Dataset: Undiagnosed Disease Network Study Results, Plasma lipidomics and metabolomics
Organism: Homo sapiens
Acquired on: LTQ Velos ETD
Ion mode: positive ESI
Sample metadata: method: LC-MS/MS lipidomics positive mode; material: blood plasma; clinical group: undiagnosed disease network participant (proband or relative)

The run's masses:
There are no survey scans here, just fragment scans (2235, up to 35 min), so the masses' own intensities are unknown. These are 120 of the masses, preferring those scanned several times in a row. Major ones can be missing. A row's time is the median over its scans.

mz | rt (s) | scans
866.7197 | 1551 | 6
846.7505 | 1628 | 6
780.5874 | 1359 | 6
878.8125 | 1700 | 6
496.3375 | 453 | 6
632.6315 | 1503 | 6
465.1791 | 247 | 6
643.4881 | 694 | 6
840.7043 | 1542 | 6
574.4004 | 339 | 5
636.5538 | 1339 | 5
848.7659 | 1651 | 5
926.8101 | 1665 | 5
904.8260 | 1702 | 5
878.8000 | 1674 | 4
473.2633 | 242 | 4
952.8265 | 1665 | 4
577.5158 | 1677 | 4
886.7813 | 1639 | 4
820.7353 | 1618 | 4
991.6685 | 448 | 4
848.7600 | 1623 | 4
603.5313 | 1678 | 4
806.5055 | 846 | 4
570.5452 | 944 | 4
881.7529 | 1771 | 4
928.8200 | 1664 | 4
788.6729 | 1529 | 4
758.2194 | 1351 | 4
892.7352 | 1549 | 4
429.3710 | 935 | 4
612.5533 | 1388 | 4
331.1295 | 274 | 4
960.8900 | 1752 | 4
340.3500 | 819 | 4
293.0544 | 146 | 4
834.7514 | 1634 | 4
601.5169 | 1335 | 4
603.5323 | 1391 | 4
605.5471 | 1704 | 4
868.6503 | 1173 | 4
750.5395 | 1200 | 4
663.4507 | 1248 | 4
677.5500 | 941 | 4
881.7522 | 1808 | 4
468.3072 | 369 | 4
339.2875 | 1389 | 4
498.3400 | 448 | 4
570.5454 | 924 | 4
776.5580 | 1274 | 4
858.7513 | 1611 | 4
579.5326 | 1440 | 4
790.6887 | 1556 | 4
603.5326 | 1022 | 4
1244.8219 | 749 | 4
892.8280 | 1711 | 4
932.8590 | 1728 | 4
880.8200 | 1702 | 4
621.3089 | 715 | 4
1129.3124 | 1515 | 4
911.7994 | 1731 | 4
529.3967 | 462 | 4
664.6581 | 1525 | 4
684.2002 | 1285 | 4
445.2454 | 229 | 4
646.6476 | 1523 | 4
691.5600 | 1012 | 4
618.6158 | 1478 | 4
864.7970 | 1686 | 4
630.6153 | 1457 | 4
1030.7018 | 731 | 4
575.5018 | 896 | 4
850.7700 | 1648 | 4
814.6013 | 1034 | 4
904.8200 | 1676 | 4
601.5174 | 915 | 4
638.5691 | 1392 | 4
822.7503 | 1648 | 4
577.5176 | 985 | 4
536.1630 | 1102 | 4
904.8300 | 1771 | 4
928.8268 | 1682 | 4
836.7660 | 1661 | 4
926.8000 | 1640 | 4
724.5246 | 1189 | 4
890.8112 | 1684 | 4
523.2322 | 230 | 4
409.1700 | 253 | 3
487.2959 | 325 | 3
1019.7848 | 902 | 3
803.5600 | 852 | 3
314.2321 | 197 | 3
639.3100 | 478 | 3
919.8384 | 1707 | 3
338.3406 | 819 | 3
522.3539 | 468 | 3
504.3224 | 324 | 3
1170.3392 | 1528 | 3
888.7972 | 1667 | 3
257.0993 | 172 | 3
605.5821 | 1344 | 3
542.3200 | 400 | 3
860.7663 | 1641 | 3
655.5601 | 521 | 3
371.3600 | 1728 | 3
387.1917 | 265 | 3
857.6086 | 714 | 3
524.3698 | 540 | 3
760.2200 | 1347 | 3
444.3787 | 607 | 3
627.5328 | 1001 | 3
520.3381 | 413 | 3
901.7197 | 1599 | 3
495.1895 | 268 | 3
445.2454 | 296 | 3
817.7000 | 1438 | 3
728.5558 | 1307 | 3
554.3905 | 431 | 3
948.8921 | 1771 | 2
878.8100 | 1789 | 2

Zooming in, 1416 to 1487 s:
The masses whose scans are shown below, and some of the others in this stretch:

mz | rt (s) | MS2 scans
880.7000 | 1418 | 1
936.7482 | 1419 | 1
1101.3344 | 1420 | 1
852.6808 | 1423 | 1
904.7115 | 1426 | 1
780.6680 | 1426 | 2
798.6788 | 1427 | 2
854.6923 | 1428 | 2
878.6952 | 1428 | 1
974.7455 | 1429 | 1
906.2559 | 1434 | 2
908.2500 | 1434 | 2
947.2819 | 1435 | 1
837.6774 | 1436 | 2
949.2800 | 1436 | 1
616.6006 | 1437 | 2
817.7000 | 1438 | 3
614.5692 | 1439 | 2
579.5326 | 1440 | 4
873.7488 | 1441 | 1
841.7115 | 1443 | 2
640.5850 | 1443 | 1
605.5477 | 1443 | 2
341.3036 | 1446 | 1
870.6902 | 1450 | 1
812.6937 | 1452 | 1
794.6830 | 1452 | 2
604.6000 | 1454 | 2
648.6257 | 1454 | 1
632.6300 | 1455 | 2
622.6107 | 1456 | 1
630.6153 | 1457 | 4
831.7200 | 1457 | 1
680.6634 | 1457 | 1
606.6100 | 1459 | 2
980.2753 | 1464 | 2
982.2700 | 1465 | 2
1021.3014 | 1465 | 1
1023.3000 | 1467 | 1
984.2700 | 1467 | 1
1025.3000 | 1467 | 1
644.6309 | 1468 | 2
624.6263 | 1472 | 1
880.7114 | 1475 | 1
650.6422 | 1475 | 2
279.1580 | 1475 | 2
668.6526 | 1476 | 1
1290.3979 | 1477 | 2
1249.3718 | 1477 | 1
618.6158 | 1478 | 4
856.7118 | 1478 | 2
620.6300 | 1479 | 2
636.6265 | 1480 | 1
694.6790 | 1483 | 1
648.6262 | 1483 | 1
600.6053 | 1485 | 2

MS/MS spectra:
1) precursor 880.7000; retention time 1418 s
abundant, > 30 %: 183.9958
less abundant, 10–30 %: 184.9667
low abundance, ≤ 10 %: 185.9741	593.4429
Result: Best ion formula, uncertain: C52H97NO7P+. The selected precursor is its M+2 isotope peak.

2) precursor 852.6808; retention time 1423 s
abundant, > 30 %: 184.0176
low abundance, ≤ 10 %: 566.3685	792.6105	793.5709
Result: Best ion formula, uncertain: C50H95NO7P+. A better scan would help confirm this.

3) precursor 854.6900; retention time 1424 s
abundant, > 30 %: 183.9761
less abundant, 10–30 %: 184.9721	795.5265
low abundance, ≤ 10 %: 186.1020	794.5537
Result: Best ion formula, uncertain: C50H95NO7P+. The selected precursor is its M+2 isotope peak.

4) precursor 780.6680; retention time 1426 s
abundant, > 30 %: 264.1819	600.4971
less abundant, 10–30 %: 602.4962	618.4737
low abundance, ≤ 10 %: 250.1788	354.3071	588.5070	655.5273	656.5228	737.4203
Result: C47H90NO7+; most likely C47H91NO8 as [M+H-H2O]+. No structure assigned. Class: Sphingolipids. A better scan would help confirm this.
Annotated peaks: m/z 250.1788 C15H24NO2+; m/z 602.4962 C34H68NO7+

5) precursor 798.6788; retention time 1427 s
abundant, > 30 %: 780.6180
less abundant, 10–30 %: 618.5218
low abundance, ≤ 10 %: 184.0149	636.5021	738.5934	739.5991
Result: The ion is C47H92NO8+. A better scan would help confirm this. Some main peaks are unassigned, so the spectrum may be mixed.

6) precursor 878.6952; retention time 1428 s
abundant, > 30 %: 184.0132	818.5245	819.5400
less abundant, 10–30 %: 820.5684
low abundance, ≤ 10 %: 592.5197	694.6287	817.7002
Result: Best ion formula, uncertain: C52H97NO7P+.

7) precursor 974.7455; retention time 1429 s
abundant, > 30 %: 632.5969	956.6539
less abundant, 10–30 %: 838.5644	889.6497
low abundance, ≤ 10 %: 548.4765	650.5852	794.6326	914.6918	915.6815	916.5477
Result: The ion is C54H104NO13+. A better scan would help confirm this. Some main peaks are unassigned, so the spectrum may be mixed.

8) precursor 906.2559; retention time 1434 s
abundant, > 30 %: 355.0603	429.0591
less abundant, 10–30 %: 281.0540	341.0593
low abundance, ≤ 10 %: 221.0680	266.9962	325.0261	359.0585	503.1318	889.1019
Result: Likely siloxane background ion. A better scan would help confirm this.

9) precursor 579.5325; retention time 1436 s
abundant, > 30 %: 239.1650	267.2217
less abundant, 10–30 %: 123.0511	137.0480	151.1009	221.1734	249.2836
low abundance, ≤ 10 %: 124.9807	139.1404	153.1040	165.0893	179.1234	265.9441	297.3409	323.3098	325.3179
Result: The ion is C37H71O4+. A better scan would help confirm this.

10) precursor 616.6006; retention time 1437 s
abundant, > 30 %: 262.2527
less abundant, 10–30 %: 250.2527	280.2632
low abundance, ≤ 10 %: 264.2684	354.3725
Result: The ion is C41H78NO2+. Class: Fatty Acyls.
Annotated peaks: m/z 250.2527 C17H32N+; m/z 262.2527 C18H32N+; m/z 280.2632 C18H34NO+

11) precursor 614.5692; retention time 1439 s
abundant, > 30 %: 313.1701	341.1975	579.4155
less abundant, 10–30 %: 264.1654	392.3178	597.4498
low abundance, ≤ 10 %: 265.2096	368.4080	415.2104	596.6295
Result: Best ion formula, uncertain: C37H76NO5+. A better scan would help confirm this.

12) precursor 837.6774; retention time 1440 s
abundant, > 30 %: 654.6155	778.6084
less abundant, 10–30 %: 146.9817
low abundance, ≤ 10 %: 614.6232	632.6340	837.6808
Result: Probably SM 42:1;O2, C47H95N2O6P, as [M+Na]+.
Annotated peaks: m/z 146.9817 C2H5NaO4P+; m/z 778.6084 C44H86NNaO6P+; m/z 837.6808 C47H95N2NaO6P+ (precursor)

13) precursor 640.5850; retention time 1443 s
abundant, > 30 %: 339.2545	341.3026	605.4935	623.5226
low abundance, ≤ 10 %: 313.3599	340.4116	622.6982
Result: The ion is C39H78NO5+. Some main peaks are unassigned, so the spectrum may be mixed.

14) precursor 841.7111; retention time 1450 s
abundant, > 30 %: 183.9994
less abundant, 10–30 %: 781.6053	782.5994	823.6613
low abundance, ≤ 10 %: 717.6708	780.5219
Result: Probably SM 44:2;O2, C49H97N2O6P, as [M+H]+. A better scan would help confirm this.
Annotated peaks: m/z 183.9994 C3H7NO6P+

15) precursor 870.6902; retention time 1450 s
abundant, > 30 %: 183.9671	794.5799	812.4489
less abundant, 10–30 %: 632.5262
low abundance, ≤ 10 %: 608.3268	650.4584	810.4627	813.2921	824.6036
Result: Best ion formula, uncertain: C50H97NO8P+. A better scan would help confirm this. Some main peaks are unassigned, so the spectrum may be mixed.

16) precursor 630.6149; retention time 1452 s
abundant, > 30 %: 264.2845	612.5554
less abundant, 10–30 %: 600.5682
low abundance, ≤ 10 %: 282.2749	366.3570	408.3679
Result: Best ion formula, uncertain: C42H80NO2+. Some main peaks are unassigned, so the spectrum may be mixed.

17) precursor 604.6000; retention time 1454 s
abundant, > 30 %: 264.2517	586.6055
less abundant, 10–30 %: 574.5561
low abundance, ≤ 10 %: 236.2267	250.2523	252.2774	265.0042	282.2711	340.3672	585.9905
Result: The ion is C40H78NO2+. A better scan would help confirm this. Some main peaks are unassigned, so the spectrum may be mixed.

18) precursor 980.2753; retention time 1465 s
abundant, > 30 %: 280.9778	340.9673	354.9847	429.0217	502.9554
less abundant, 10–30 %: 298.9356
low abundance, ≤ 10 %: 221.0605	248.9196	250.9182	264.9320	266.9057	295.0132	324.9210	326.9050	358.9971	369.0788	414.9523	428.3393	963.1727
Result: Likely siloxane background ion. A better scan would help confirm this.

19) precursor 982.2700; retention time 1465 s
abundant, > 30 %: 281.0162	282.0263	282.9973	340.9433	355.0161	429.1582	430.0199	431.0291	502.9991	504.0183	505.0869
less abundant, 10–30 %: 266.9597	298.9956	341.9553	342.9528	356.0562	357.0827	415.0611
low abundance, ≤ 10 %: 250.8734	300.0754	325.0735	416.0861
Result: Likely siloxane background ion. A better scan would help confirm this.

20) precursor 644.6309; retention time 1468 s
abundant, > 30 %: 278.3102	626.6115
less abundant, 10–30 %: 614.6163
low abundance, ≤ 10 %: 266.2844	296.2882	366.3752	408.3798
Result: The ion is C43H82NO2+. A better scan would help confirm this.

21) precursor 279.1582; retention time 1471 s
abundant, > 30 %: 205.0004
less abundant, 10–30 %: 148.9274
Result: The ion is C16H23O4+. A better scan would help confirm this. Some main peaks are unassigned, so the spectrum may be mixed.

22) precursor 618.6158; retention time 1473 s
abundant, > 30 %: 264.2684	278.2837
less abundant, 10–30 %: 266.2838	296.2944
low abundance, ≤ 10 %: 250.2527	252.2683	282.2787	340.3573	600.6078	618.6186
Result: Fragments are those of a ceramide. Mass fits Cer 41:1;O2, C41H81NO3, as [M+H-H2O]+.
Annotated peaks: m/z 250.2527 C17H32N+; m/z 252.2683 C17H34N+; m/z 264.2684 C18H34N+; m/z 266.2838 C18H36N+; m/z 278.2837 C19H36N+; m/z 282.2787 C18H36NO+; m/z 296.2944 C19H38NO+; m/z 618.6186 C41H80NO2+ (precursor)

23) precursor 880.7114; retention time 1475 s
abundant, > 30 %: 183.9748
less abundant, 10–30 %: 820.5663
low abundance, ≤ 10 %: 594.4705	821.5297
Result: Best ion formula, uncertain: C52H99NO7P+. A better scan would help confirm this. Some main peaks are unassigned, so the spectrum may be mixed.

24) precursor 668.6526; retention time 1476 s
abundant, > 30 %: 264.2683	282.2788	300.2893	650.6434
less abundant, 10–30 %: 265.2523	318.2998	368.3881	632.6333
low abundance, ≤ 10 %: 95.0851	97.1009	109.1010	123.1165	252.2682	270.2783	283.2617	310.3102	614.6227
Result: Probably Cer 42:0;O3, C42H85NO4, as [M+H]+.
Annotated peaks: m/z 95.0851 C7H11+; m/z 252.2682 C17H34N+; m/z 264.2683 C18H34N+; m/z 265.2523 C18H33O+; m/z 282.2788 C18H36NO+; m/z 300.2893 C18H38NO2+; m/z 318.2998 C18H40NO3+; m/z 368.3881 C24H50NO+; m/z 632.6333 C42H82NO2+; m/z 650.6434 C42H84NO3+

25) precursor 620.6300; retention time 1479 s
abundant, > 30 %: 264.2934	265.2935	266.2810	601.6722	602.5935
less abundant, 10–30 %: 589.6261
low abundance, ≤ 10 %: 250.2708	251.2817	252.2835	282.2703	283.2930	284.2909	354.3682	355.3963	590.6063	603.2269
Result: The ion is C41H82NO2+. A better scan would help confirm this. Some main peaks are unassigned, so the spectrum may be mixed.

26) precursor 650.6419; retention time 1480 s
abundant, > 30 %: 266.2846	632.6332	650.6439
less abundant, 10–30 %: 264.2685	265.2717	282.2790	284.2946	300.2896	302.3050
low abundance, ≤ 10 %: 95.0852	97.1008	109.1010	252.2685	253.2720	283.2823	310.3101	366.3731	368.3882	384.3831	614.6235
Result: Comes out with scan 24, and the two masses fit one molecule, C42H85NO4, as [M+H]+ there and [M+H-H2O]+ here. Without that clue: [M+H]+ of Cer 42:1;O2, C42H83NO3.
Annotated peaks: m/z 252.2685 C17H34N+; m/z 264.2685 C18H34N+; m/z 266.2846 C18H36N+; m/z 282.2790 C18H36NO+; m/z 284.2946 C18H38NO+; m/z 300.2896 C18H38NO2+; m/z 302.3050 C18H40NO2+; m/z 368.3882 C24H50NO+; m/z 384.3831 C24H50NO2+; m/z 614.6235 C42H80NO+; m/z 632.6332 C42H82NO2+; m/z 650.6439 C42H84NO3+ (precursor)

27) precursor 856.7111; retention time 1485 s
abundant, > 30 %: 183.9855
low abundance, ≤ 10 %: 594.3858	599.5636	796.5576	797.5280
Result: Best ion formula, uncertain: C50H99NO7P+. A better scan would help confirm this. Some main peaks are unassigned, so the spectrum may be mixed.

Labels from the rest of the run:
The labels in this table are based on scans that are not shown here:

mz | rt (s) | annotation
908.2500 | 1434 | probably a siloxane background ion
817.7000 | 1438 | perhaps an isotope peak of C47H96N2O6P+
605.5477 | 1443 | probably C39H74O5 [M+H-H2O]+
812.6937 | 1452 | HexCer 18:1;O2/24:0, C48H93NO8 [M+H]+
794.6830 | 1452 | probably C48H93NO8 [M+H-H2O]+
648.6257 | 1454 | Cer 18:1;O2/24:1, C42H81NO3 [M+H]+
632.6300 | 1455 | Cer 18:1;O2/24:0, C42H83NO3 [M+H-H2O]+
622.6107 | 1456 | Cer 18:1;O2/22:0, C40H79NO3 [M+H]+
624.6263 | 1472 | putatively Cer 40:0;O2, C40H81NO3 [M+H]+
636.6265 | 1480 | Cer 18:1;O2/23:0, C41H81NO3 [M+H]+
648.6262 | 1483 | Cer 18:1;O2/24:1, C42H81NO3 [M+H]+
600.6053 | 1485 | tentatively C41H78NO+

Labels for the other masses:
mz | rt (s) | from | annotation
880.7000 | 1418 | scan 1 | perhaps an isotope peak of C52H97NO7P+
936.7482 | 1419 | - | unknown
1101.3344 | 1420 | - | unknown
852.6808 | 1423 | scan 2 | tentatively C50H95NO7P+
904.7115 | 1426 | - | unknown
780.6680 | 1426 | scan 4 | probably C47H91NO8 [M+H-H2O]+
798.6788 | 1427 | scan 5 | probably C47H92NO8+ (the spectrum may be mixed)
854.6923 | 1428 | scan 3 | perhaps an isotope peak of C50H95NO7P+
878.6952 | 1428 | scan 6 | tentatively C52H97NO7P+
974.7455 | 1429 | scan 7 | probably C54H104NO13+ (the spectrum may be mixed)
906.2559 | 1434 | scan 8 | probably a siloxane background ion
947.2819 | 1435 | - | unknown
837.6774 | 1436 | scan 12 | likely SM 42:1;O2, C47H95N2O6P [M+Na]+
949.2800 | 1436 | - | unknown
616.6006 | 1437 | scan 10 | C41H78NO2+
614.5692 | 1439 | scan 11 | tentatively C37H76NO5+
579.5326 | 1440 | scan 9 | probably C37H71O4+
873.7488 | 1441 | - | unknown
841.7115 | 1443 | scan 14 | likely SM 44:2;O2, C49H97N2O6P [M+H]+
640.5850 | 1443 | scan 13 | probably C39H78NO5+ (the spectrum may be mixed)
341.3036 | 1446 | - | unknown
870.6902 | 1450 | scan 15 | tentatively C50H97NO8P+ (the spectrum may be mixed)
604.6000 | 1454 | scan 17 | probably C40H78NO2+ (the spectrum may be mixed)
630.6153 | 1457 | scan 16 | tentatively C42H80NO2+ (the spectrum may be mixed)
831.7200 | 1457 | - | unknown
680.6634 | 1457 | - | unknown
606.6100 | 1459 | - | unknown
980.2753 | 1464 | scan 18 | probably a siloxane background ion
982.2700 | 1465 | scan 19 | probably a siloxane background ion
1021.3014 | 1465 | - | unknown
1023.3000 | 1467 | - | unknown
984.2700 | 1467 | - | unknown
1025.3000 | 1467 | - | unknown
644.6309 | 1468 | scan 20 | probably C43H82NO2+
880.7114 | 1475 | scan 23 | tentatively C52H99NO7P+ (the spectrum may be mixed)
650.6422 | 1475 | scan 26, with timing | Cer 42:1;O2, C42H83NO3 [M+H]+, though it may just be [M+H-H2O]+ of the molecule that gives 668.6526 (likely Cer 42:0;O3)
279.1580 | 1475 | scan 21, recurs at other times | probably C16H23O4+ (the spectrum may be mixed) (perhaps background, or a peak's tail)
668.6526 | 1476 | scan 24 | likely Cer 42:0;O3, C42H85NO4 [M+H]+
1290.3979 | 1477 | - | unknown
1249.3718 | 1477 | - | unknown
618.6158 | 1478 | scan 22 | Cer 41:1;O2, C41H81NO3 [M+H-H2O]+
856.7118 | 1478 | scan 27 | tentatively C50H99NO7P+ (the spectrum may be mixed)
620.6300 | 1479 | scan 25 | probably C41H82NO2+ (the spectrum may be mixed)
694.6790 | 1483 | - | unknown